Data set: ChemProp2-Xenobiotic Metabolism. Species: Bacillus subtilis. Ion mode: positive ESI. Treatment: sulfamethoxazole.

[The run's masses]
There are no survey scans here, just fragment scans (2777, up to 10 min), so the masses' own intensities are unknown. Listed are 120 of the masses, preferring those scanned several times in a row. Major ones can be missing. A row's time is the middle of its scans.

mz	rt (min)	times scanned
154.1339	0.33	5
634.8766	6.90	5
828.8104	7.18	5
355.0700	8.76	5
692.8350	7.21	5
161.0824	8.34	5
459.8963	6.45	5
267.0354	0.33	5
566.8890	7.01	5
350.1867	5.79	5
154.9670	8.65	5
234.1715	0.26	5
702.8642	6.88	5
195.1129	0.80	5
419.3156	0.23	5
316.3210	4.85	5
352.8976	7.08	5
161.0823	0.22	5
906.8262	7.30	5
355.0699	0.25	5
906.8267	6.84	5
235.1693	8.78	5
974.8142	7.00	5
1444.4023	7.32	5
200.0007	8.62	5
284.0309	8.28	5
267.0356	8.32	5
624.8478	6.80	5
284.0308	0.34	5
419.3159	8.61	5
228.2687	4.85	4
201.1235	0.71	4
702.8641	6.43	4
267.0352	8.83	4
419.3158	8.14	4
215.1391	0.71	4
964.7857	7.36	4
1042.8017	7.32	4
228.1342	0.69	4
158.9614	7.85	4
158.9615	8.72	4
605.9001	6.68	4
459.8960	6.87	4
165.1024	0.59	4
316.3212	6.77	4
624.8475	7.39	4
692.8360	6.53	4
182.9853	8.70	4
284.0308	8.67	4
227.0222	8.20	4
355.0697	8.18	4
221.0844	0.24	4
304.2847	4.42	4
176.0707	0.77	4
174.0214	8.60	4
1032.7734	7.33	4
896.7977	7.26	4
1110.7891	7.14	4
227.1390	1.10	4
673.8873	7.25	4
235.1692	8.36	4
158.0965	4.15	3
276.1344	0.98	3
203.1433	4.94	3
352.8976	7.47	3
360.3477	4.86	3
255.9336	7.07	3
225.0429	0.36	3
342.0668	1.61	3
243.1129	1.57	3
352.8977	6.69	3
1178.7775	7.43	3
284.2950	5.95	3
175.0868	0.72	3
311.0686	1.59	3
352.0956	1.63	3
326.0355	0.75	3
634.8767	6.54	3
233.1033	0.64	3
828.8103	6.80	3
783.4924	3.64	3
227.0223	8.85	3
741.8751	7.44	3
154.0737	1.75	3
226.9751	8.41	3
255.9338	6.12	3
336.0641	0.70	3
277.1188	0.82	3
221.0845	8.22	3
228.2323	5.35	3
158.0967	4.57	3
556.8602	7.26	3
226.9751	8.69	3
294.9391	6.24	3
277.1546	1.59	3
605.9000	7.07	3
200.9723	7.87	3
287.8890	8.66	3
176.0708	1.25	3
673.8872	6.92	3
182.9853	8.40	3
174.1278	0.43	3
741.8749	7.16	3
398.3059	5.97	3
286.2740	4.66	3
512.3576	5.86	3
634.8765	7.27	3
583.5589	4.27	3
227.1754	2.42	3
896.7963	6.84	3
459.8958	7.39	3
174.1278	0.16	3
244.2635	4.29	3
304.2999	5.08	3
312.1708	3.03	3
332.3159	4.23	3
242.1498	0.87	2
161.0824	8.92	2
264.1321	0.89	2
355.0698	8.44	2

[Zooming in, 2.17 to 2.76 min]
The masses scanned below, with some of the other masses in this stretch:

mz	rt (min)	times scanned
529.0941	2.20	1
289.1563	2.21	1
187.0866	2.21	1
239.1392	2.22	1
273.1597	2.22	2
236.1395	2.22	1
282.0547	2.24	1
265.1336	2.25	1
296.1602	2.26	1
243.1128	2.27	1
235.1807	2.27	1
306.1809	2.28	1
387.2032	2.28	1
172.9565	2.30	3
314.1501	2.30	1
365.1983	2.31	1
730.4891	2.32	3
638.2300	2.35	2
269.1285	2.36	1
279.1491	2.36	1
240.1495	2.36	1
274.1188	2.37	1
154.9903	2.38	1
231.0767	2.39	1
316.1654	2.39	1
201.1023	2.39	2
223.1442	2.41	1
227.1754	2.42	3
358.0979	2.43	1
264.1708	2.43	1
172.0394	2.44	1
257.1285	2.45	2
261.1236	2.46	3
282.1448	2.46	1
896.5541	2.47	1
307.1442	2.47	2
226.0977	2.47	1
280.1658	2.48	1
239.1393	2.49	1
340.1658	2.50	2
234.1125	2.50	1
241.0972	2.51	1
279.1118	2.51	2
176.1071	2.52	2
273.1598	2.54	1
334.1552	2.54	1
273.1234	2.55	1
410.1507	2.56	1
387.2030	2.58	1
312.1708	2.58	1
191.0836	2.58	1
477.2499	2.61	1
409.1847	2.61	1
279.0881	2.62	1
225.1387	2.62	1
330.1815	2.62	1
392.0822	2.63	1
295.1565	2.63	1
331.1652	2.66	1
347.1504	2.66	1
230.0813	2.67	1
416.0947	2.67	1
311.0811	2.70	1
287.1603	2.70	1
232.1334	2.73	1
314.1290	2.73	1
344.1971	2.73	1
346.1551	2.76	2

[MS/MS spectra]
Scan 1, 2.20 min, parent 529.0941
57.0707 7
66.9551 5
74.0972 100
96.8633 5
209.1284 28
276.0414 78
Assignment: Best ion formula, uncertain: C20H22N6NaO6S2+. Another ion of the same compound would help confirm this.
Assigned peaks:
209.1284 C11H17N2O2+
74.0972 C4H12N+
57.0707 C4H9+

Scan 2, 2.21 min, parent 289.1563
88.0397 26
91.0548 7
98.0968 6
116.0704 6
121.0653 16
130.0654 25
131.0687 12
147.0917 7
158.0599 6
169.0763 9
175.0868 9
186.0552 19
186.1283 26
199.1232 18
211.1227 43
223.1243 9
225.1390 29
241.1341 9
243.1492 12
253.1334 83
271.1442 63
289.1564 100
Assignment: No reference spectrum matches. No formula scored well. Small ions: 158.0599 C10H8NO+, 147.0917 C9H11N2+, 130.0654 C9H8N+, 121.0653 C8H9O+, 116.0704 C5H10NO2+, 98.0968 C6H12N+, 91.0548 C7H7+, 88.0397 C3H6NO2+. Possible markers: 130.0654 (indole methylene).

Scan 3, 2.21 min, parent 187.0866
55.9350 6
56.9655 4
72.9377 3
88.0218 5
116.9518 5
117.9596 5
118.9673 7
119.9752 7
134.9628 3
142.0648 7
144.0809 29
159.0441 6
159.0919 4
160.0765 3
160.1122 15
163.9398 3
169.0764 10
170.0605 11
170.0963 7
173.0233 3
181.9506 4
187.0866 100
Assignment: Ion C11H11N2O+, likely [M+H]+ of C11H10N2O; structure open.

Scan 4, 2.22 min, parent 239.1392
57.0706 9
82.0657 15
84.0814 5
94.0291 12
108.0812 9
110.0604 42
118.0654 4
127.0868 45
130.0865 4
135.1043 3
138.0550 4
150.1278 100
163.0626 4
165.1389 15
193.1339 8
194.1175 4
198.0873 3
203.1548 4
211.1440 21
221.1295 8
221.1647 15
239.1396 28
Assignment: Best ion formula, uncertain: C12H19N2O3+.
Assigned peaks:
239.1396 precursor
221.1295 C12H17N2O2+ loss of H2O
211.1440 C11H19N2O2+ loss of CO
193.1339 C11H17N2O+ loss of CH2O2
165.1389 C10H17N2+ loss of C2H2O3
150.1278 C10H16N+ loss of C2H3NO3
138.0550 C7H8NO2+
127.0868 C6H11N2O+
110.0604 C6H8NO+
108.0812 C7H10N+
94.0291 C5H4NO+
84.0814 C5H10N+
82.0657 C5H8N+
57.0706 C4H9+

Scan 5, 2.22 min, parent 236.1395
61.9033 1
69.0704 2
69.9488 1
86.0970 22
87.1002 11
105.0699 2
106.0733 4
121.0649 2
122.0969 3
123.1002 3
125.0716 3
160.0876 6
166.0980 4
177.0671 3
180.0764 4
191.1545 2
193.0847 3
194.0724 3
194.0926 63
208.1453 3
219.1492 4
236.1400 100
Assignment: Ion formula C12H18N3O2+; adduct and structure open.
Assigned peaks:
236.1400 precursor
208.1453 C11H18N3O+ loss of CO
194.0926 C9H12N3O2+ loss of C3H6
180.0764 C8H10N3O2+ loss of C4H8
177.0671 C9H9N2O2+ loss of C3H9N
166.0980 C8H12N3O+ loss of C4H6O
160.0876 C9H10N3+ loss of C3H8O2
125.0716 C6H9N2O+
122.0969 C8H12N+
86.0970 C5H12N+

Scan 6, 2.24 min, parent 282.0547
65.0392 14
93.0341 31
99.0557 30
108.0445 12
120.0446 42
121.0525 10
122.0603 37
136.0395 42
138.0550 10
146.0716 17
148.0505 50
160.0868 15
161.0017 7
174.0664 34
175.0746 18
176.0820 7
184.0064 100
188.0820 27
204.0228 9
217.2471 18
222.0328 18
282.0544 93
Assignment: [M+H]+ of C11H11N3O4S, probably N-[4-[(5-methyl-1,2-oxazol-3-yl)sulfamoyl]phenyl]formamide, Cc1cc(NS(=O)(=O)c2ccc(NC=O)cc2)no1. Likely class: Benzene and substituted derivatives.
Assigned peaks:
282.0544 precursor
222.0328 C9H8N3O2S+ loss of C2H4O2
204.0228 C9H6N3OS+ loss of C2H6O3
188.0820 C10H10N3O+ loss of CH2O3S
184.0064 C7H6NO3S+ (piece *S(=O)(=O)c1ccc(NC=O)cc1)
176.0820 C9H10N3O+
175.0746 C9H9N3O+•
174.0664 C9H8N3O+
161.0017 C4H5N2O3S+ (piece *S(=O)(=O)Nc1cc(C)on1)
160.0868 C9H10N3+
148.0505 C7H6N3O+
146.0716 C8H8N3+
138.0550 C7H8NO2+
136.0395 C7H6NO2+
122.0603 C7H8NO+ (piece *c1ccc(NC=O)cc1)
120.0446 C7H6NO+ (piece *c1ccc(NC=O)cc1)
108.0445 C6H6NO+
99.0557 C4H7N2O+ (piece *Nc1cc(C)on1)
93.0341 C6H5O+
65.0392 C5H5+
Chance of each structure for C11H11N3O4S [M+H]+:
N-[4-[(5-methyl-1,2-oxazol-3-yl)sulfamoyl]phenyl]formamide, Cc1cc(NS(=O)(=O)c2ccc(NC=O)cc2)no1: 0.75
not listed: 0.25

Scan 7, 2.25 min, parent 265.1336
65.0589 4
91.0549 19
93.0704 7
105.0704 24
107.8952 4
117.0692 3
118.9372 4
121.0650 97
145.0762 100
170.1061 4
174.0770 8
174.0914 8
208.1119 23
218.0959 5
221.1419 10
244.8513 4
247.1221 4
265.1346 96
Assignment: Ion C17H17N2O+, likely [M+H]+ of C17H16N2O; structure open.
Assigned peaks:
265.1346 precursor
218.0959 C16H12N+ loss of CH5NO
208.1119 C15H14N+ loss of C2H3NO
174.0914 C11H12NO+ loss of C6H5N
145.0762 C9H9N2+
121.0650 C8H9O+
105.0704 C8H9+
93.0704 C7H9+
91.0549 C7H7+
Chance of each structure for C17H16N2O [M+H]+:
Oc1ccc(CCN=Cc2c[nH]c3ccccc23)cc1 (in silico): 0.13
not listed: 0.87

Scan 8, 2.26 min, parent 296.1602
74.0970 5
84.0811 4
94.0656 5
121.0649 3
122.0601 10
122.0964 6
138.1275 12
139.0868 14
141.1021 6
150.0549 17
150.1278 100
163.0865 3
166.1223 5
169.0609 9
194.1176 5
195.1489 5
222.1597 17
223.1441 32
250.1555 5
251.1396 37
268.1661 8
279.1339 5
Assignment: Best ion formula, uncertain: C14H22N3O4+.
Assigned peaks:
279.1339 C14H19N2O4+ loss of NH3
268.1661 C13H22N3O3+ loss of CO
251.1396 C13H19N2O3+ loss of CH3NO
250.1555 C13H20N3O2+ loss of CH2O2
223.1441 C12H19N2O2+ loss of C2H3NO2
222.1597 C12H20N3O+ loss of C2H2O3
195.1489 C11H19N2O+
194.1176 C11H16NO2+
169.0609 C7H9N2O3+
166.1223 C10H16NO+
150.1278 C10H16N+
150.0549 C8H8NO2+
141.1021 C7H13N2O+
139.0868 C7H11N2O+
138.1275 C9H16N+
122.0964 C8H12N+
122.0601 C7H8NO+
94.0656 C6H8N+
74.0970 C4H12N+

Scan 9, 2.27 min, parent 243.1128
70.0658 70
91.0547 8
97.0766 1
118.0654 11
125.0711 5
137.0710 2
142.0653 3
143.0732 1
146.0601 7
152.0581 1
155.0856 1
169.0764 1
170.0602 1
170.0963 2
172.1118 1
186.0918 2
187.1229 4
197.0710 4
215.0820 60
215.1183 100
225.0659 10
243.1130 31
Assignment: Ion C14H15N2O2+, likely [M+H]+ of C14H14N2O2; structure open.
Assigned peaks:
243.1130 precursor
215.1183 C13H15N2O+ loss of CO
215.0820 C12H11N2O2+ loss of C2H4
197.0710 C12H9N2O+ loss of C2H6O
146.0601 C9H8NO+ loss of C5H7NO
125.0711 C6H9N2O+
118.0654 C8H8N+
91.0547 C7H7+
70.0658 C4H8N+
Chance of each structure:
O=C1NC(=Cc2ccccc2)C(=O)N2CCCC12 as [M+H]+: 0.47
O=C1NC(C(O)c2ccccc2)C(=O)N2CCCC12 as [M+H-H2O]+: 0.04
not listed: 0.49

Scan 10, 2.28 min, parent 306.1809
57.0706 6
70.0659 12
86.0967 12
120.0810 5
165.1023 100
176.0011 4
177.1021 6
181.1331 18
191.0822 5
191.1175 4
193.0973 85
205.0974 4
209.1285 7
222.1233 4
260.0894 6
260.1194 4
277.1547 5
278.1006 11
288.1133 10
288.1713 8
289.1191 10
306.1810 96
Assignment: Best ion formula, uncertain: C16H24N3O3+.
Assigned peaks:
306.1810 precursor
288.1713 C16H22N3O2+ loss of H2O
277.1547 C15H21N2O3+ loss of CH3N
222.1233 C11H16N3O2+ loss of C5H8O
209.1285 C11H17N2O2+ loss of C5H7NO
205.0974 C11H13N2O2+
193.0973 C10H13N2O2+
191.0822 C10H11N2O2+
181.1331 C10H17N2O+
177.1021 C10H13N2O+
165.1023 C9H13N2O+
120.0810 C8H10N+
86.0967 C5H12N+
70.0659 C4H8N+
57.0706 C4H9+

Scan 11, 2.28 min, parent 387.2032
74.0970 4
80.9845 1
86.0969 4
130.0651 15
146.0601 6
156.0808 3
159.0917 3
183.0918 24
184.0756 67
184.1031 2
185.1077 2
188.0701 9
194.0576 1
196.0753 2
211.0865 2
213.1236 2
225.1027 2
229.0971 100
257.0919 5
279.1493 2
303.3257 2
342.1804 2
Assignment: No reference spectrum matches. Tentative formulas, best first: C20H27N4O4+, score 0.32. Small ions: 130.0651 C9H8N+.

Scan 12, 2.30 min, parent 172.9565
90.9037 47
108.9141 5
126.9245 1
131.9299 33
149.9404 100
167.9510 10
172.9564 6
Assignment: Reads as inorganic or metal-containing ion.

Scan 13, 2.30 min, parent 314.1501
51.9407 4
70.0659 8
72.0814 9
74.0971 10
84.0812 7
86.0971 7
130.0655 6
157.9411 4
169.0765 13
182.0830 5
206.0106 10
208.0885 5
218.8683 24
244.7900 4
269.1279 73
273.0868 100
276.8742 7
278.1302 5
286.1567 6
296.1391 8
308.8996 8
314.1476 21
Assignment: Ion formula C17H20N3O3+; adduct and structure open. This scan alone may not settle the call. Some main peaks are unassigned, so the spectrum may be mixed.

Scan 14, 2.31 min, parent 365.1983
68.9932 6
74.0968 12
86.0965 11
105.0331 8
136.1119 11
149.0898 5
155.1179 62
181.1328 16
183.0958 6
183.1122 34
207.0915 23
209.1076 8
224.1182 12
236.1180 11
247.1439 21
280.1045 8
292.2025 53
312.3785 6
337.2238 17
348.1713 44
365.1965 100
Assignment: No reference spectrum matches. No formula scored well. Precursor loses NH3 to 348.1713. Small ions: 155.1179 C8H15N2O+, 136.1119 C9H14N+, 86.0965 C5H12N+, 74.0968 C4H12N+. Possible markers: 86.0965 (leucine or isoleucine immonium).

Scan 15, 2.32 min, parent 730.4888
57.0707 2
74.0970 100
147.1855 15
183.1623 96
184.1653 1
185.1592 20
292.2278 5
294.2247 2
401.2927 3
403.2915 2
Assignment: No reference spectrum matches. Tentative formulas, best first: C42H68NO9+, score 0.48. Small ions: 74.0970 C4H12N+.

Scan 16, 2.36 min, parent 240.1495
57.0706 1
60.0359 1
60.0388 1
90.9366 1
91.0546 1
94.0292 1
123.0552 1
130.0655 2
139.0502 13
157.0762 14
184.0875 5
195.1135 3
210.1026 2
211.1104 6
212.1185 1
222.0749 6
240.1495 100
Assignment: Best ion formula, uncertain: C15H18N3+.
Assigned peaks:
240.1495 precursor
212.1185 C13H14N3+ loss of C2H4
211.1104 C13H13N3+•
210.1026 C13H12N3+ loss of C2H6
184.0875 C11H10N3+ loss of C4H8
157.0762 C10H9N2+ loss of C5H9N
130.0655 C9H8N+
91.0546 C7H7+
57.0706 C4H9+
Chance of each structure for C15H17N3 [M+H]+:
CCC(C)c1ncc(-c2c[nH]c3ccccc23)[nH]1 (in silico): 0.13
not listed: 0.87

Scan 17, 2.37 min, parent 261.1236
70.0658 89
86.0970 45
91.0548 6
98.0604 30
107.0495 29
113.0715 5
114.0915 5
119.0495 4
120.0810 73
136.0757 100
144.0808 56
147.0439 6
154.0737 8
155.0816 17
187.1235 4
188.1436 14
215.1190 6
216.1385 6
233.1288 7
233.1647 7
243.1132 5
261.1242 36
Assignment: Likely cyclo(tyrosyl-prolyl), O=C1NC(Cc2ccc(O)cc2)C(=O)N2CCCC12 or a close isomer (C14H16N2O3, [M+H]+). Likely class: Carboxylic acids and derivatives.
Assigned peaks:
261.1242 precursor
243.1132 C14H15N2O2+ loss of H2O
233.1288 C13H17N2O2+ loss of CO
215.1190 C13H15N2O+ loss of CH2O2
187.1235 C12H15N2+ loss of C2H2O3
155.0816 C7H11N2O2+
147.0439 C9H7O2+
144.0808 C10H10N+
136.0757 C8H10NO+
120.0810 C8H10N+
119.0495 C8H7O+
114.0915 C6H12NO+
113.0715 C5H9N2O+
107.0495 C7H7O+
98.0604 C5H8NO+
91.0548 C7H7+
86.0970 C5H12N+
70.0658 C4H8N+

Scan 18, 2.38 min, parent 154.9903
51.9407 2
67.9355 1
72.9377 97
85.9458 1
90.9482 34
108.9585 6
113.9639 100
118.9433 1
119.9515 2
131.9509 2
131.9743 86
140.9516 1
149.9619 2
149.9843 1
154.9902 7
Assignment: Reads as inorganic or metal-containing ion.

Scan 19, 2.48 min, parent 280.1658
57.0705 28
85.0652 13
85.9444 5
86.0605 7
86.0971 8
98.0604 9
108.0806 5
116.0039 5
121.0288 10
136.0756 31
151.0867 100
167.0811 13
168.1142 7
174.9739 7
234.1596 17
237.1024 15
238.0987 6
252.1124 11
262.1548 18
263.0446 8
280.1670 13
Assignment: Ion formula C14H22N3O3+; adduct and structure open.
Assigned peaks:
280.1670 precursor
262.1548 C14H20N3O2+ loss of H2O
234.1596 C13H20N3O+ loss of CH2O2
168.1142 C8H14N3O+
167.0811 C8H11N2O2+
151.0867 C8H11N2O+
136.0756 C8H10NO+
121.0288 C7H5O2+
108.0806 C7H10N+
98.0604 C5H8NO+
86.0971 C5H12N+
86.0605 C4H8NO+
85.0652 C5H9O+
57.0705 C4H9+

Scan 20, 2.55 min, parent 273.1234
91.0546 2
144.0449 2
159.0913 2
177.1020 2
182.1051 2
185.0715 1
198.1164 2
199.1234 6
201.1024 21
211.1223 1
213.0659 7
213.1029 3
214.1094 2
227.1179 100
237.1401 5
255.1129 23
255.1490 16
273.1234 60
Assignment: Ion C15H17N2O3+, likely [M+H]+ of C15H16N2O3; structure open.
Assigned peaks:
273.1234 precursor
255.1129 C15H15N2O2+ loss of H2O
227.1179 C14H15N2O+ loss of CH2O2
213.0659 C12H9N2O2+ loss of C3H8O
201.1024 C12H13N2O+ loss of C3H4O2
199.1234 C13H15N2+ loss of C2H2O3

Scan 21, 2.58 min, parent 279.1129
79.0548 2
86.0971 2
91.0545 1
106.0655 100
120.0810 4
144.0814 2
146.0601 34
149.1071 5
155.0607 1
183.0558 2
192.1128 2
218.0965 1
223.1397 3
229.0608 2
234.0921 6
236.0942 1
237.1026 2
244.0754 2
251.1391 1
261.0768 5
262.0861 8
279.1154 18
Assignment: Ion C17H15N2O2+, likely [M+H]+ of C17H14N2O2; structure open.
Assigned peaks:
279.1154 precursor
262.0861 C17H12NO2+ loss of NH3
234.0921 C16H12NO+ loss of CH3NO
146.0601 C9H8NO+
106.0655 C7H8N+

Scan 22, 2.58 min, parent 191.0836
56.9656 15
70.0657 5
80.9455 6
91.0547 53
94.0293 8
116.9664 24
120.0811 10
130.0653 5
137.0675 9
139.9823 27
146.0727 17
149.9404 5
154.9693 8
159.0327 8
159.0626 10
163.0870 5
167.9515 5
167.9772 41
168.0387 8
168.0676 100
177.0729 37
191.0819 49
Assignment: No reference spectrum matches. No formula scored well. Small ions: 120.0811 C8H10N+, 94.0293 C5H4NO+, 91.0547 C7H7+. Possible markers: 91.0547 (benzyl or tropylium).

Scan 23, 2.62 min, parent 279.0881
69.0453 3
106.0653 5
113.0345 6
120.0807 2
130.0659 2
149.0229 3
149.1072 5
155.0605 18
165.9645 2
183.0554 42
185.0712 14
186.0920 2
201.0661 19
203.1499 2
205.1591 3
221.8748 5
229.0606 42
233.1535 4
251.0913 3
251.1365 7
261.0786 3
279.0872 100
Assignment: Ion C15H11N4O2+, likely [M+H]+ of C15H10N4O2; structure open.
Assigned peaks:
279.0872 precursor
201.0661 C11H9N2O2+ loss of C4H2N2
185.0712 C11H9N2O+ loss of C4H2N2O
183.0554 C11H7N2O+ loss of C4H4N2O
155.0605 C10H7N2+
130.0659 C9H8N+
113.0345 C4H5N2O2+
69.0453 C3H5N2+
Chance of each structure for C15H10N4O2 [M+H]+:
O=C(c1cnc[nH]1)c1nccc2c1[nH]c1ccc(O)cc12 (in silico): 0.16
O=C(c1cnc[nH]1)c1nc(O)cc2c1[nH]c1ccccc12 (in silico): 0.03
not listed: 0.81

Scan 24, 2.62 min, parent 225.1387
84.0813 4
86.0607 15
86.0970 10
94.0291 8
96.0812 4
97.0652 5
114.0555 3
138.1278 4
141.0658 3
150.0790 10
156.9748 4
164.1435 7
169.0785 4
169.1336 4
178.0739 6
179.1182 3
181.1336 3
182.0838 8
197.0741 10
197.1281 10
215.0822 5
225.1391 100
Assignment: Best ion formula, uncertain: C15H17N2+. The call may need more than this one scan.

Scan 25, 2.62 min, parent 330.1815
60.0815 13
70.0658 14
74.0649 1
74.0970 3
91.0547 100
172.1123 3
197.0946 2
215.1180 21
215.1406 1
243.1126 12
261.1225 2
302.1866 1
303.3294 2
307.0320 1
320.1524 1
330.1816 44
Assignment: Best ion formula, uncertain: C18H24N3O3+.
Assigned peaks:
330.1816 precursor
243.1126 C14H15N2O2+ loss of C4H9NO
215.1180 C13H15N2O+
91.0547 C7H7+
70.0658 C4H8N+
60.0815 C3H10N+

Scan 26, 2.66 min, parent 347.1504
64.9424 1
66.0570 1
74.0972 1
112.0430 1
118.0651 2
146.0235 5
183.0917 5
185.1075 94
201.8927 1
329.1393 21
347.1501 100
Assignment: Best ion formula, uncertain: C20H19N4O2+.
Assigned peaks:
347.1501 precursor
329.1393 C20H17N4O+ loss of H2O
185.1075 C12H13N2+
183.0917 C12H11N2+

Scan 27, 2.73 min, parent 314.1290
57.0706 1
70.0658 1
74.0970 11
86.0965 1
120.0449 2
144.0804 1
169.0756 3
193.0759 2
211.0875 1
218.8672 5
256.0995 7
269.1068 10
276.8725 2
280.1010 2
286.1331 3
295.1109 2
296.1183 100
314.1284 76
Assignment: Ion C20H16N3O+, likely [M+H]+ of C20H15N3O; structure open.
Assigned peaks:
314.1284 precursor
296.1183 C20H14N3+ loss of H2O
269.1068 C19H13N2+ loss of CH3NO

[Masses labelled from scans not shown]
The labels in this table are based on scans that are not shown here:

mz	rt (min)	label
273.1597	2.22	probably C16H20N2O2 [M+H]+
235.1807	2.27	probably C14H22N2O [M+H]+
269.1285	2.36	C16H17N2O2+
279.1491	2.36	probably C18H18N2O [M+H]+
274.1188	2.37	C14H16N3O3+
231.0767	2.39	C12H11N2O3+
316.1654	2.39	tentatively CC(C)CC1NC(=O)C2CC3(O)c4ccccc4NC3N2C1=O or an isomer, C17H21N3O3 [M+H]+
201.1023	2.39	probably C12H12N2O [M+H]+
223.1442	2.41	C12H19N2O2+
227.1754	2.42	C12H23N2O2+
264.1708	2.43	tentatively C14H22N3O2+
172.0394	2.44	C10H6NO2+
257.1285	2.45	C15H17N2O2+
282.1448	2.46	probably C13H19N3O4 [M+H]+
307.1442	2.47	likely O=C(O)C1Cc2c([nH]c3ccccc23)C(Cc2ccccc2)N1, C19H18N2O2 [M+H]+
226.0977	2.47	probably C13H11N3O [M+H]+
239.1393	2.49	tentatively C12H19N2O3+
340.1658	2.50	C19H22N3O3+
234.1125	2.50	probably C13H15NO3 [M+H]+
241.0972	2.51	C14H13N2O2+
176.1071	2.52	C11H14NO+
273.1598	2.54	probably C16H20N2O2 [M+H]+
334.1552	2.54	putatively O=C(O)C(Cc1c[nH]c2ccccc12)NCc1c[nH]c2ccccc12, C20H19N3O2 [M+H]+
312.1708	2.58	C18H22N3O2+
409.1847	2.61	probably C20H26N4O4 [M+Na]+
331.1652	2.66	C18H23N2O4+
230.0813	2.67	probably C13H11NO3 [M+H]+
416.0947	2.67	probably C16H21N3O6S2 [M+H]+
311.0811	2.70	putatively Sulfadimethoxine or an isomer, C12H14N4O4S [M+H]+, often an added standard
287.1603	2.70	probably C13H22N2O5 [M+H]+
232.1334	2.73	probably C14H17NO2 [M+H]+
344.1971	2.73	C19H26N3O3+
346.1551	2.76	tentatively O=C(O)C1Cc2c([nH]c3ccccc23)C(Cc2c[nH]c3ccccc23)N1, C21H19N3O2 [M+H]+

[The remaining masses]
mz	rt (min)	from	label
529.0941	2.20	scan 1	tentatively C20H22N6NaO6S2+
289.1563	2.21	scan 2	unlabelled
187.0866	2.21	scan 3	probably C11H10N2O [M+H]+
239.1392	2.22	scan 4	tentatively C12H19N2O3+
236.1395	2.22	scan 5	C12H18N3O2+
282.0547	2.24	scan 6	likely N-[4-[(5-methyl-1,2-oxazol-3-yl)sulfamoyl]phenyl]formamide, C11H11N3O4S [M+H]+
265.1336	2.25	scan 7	probably C17H16N2O [M+H]+
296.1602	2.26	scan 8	tentatively C14H22N3O4+
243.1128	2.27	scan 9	probably C14H14N2O2 [M+H]+
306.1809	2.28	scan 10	tentatively C16H24N3O3+
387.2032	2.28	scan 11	unlabelled
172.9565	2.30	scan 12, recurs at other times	probably an inorganic or metal-containing ion (perhaps background, or a peak's tail)
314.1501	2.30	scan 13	probably C17H20N3O3+ (the spectrum may be mixed)
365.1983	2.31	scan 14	unlabelled
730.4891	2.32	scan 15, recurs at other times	unlabelled (perhaps background, or a peak's tail)
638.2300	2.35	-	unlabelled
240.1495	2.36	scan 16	tentatively C15H18N3+
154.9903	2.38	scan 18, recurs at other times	probably an inorganic or metal-containing ion (perhaps background, or a peak's tail)
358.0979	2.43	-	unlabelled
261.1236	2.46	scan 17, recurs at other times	likely cyclo(tyrosyl-prolyl) or an isomer, C14H16N2O3 [M+H]+ (perhaps background, or a peak's tail)
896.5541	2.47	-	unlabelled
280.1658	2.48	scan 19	C14H22N3O3+
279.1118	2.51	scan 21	probably C17H14N2O2 [M+H]+
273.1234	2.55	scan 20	probably C15H16N2O3 [M+H]+
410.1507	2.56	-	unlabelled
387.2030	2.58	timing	probably [M+H]+ of the molecule that gives 409.1847 (C20H26N4O4)
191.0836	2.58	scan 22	unlabelled
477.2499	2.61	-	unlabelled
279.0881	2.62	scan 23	probably C15H10N4O2 [M+H]+
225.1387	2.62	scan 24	tentatively C15H17N2+
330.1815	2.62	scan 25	tentatively C18H24N3O3+
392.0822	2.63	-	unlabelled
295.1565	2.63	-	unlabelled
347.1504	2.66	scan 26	tentatively C20H19N4O2+
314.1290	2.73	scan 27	probably C20H15N3O [M+H]+

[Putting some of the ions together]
- At 2.61 min, 2 masses probably come from one molecule, C20H26N4O4: 409.1847 [M+Na]+ and 387.2030 [M+H]+.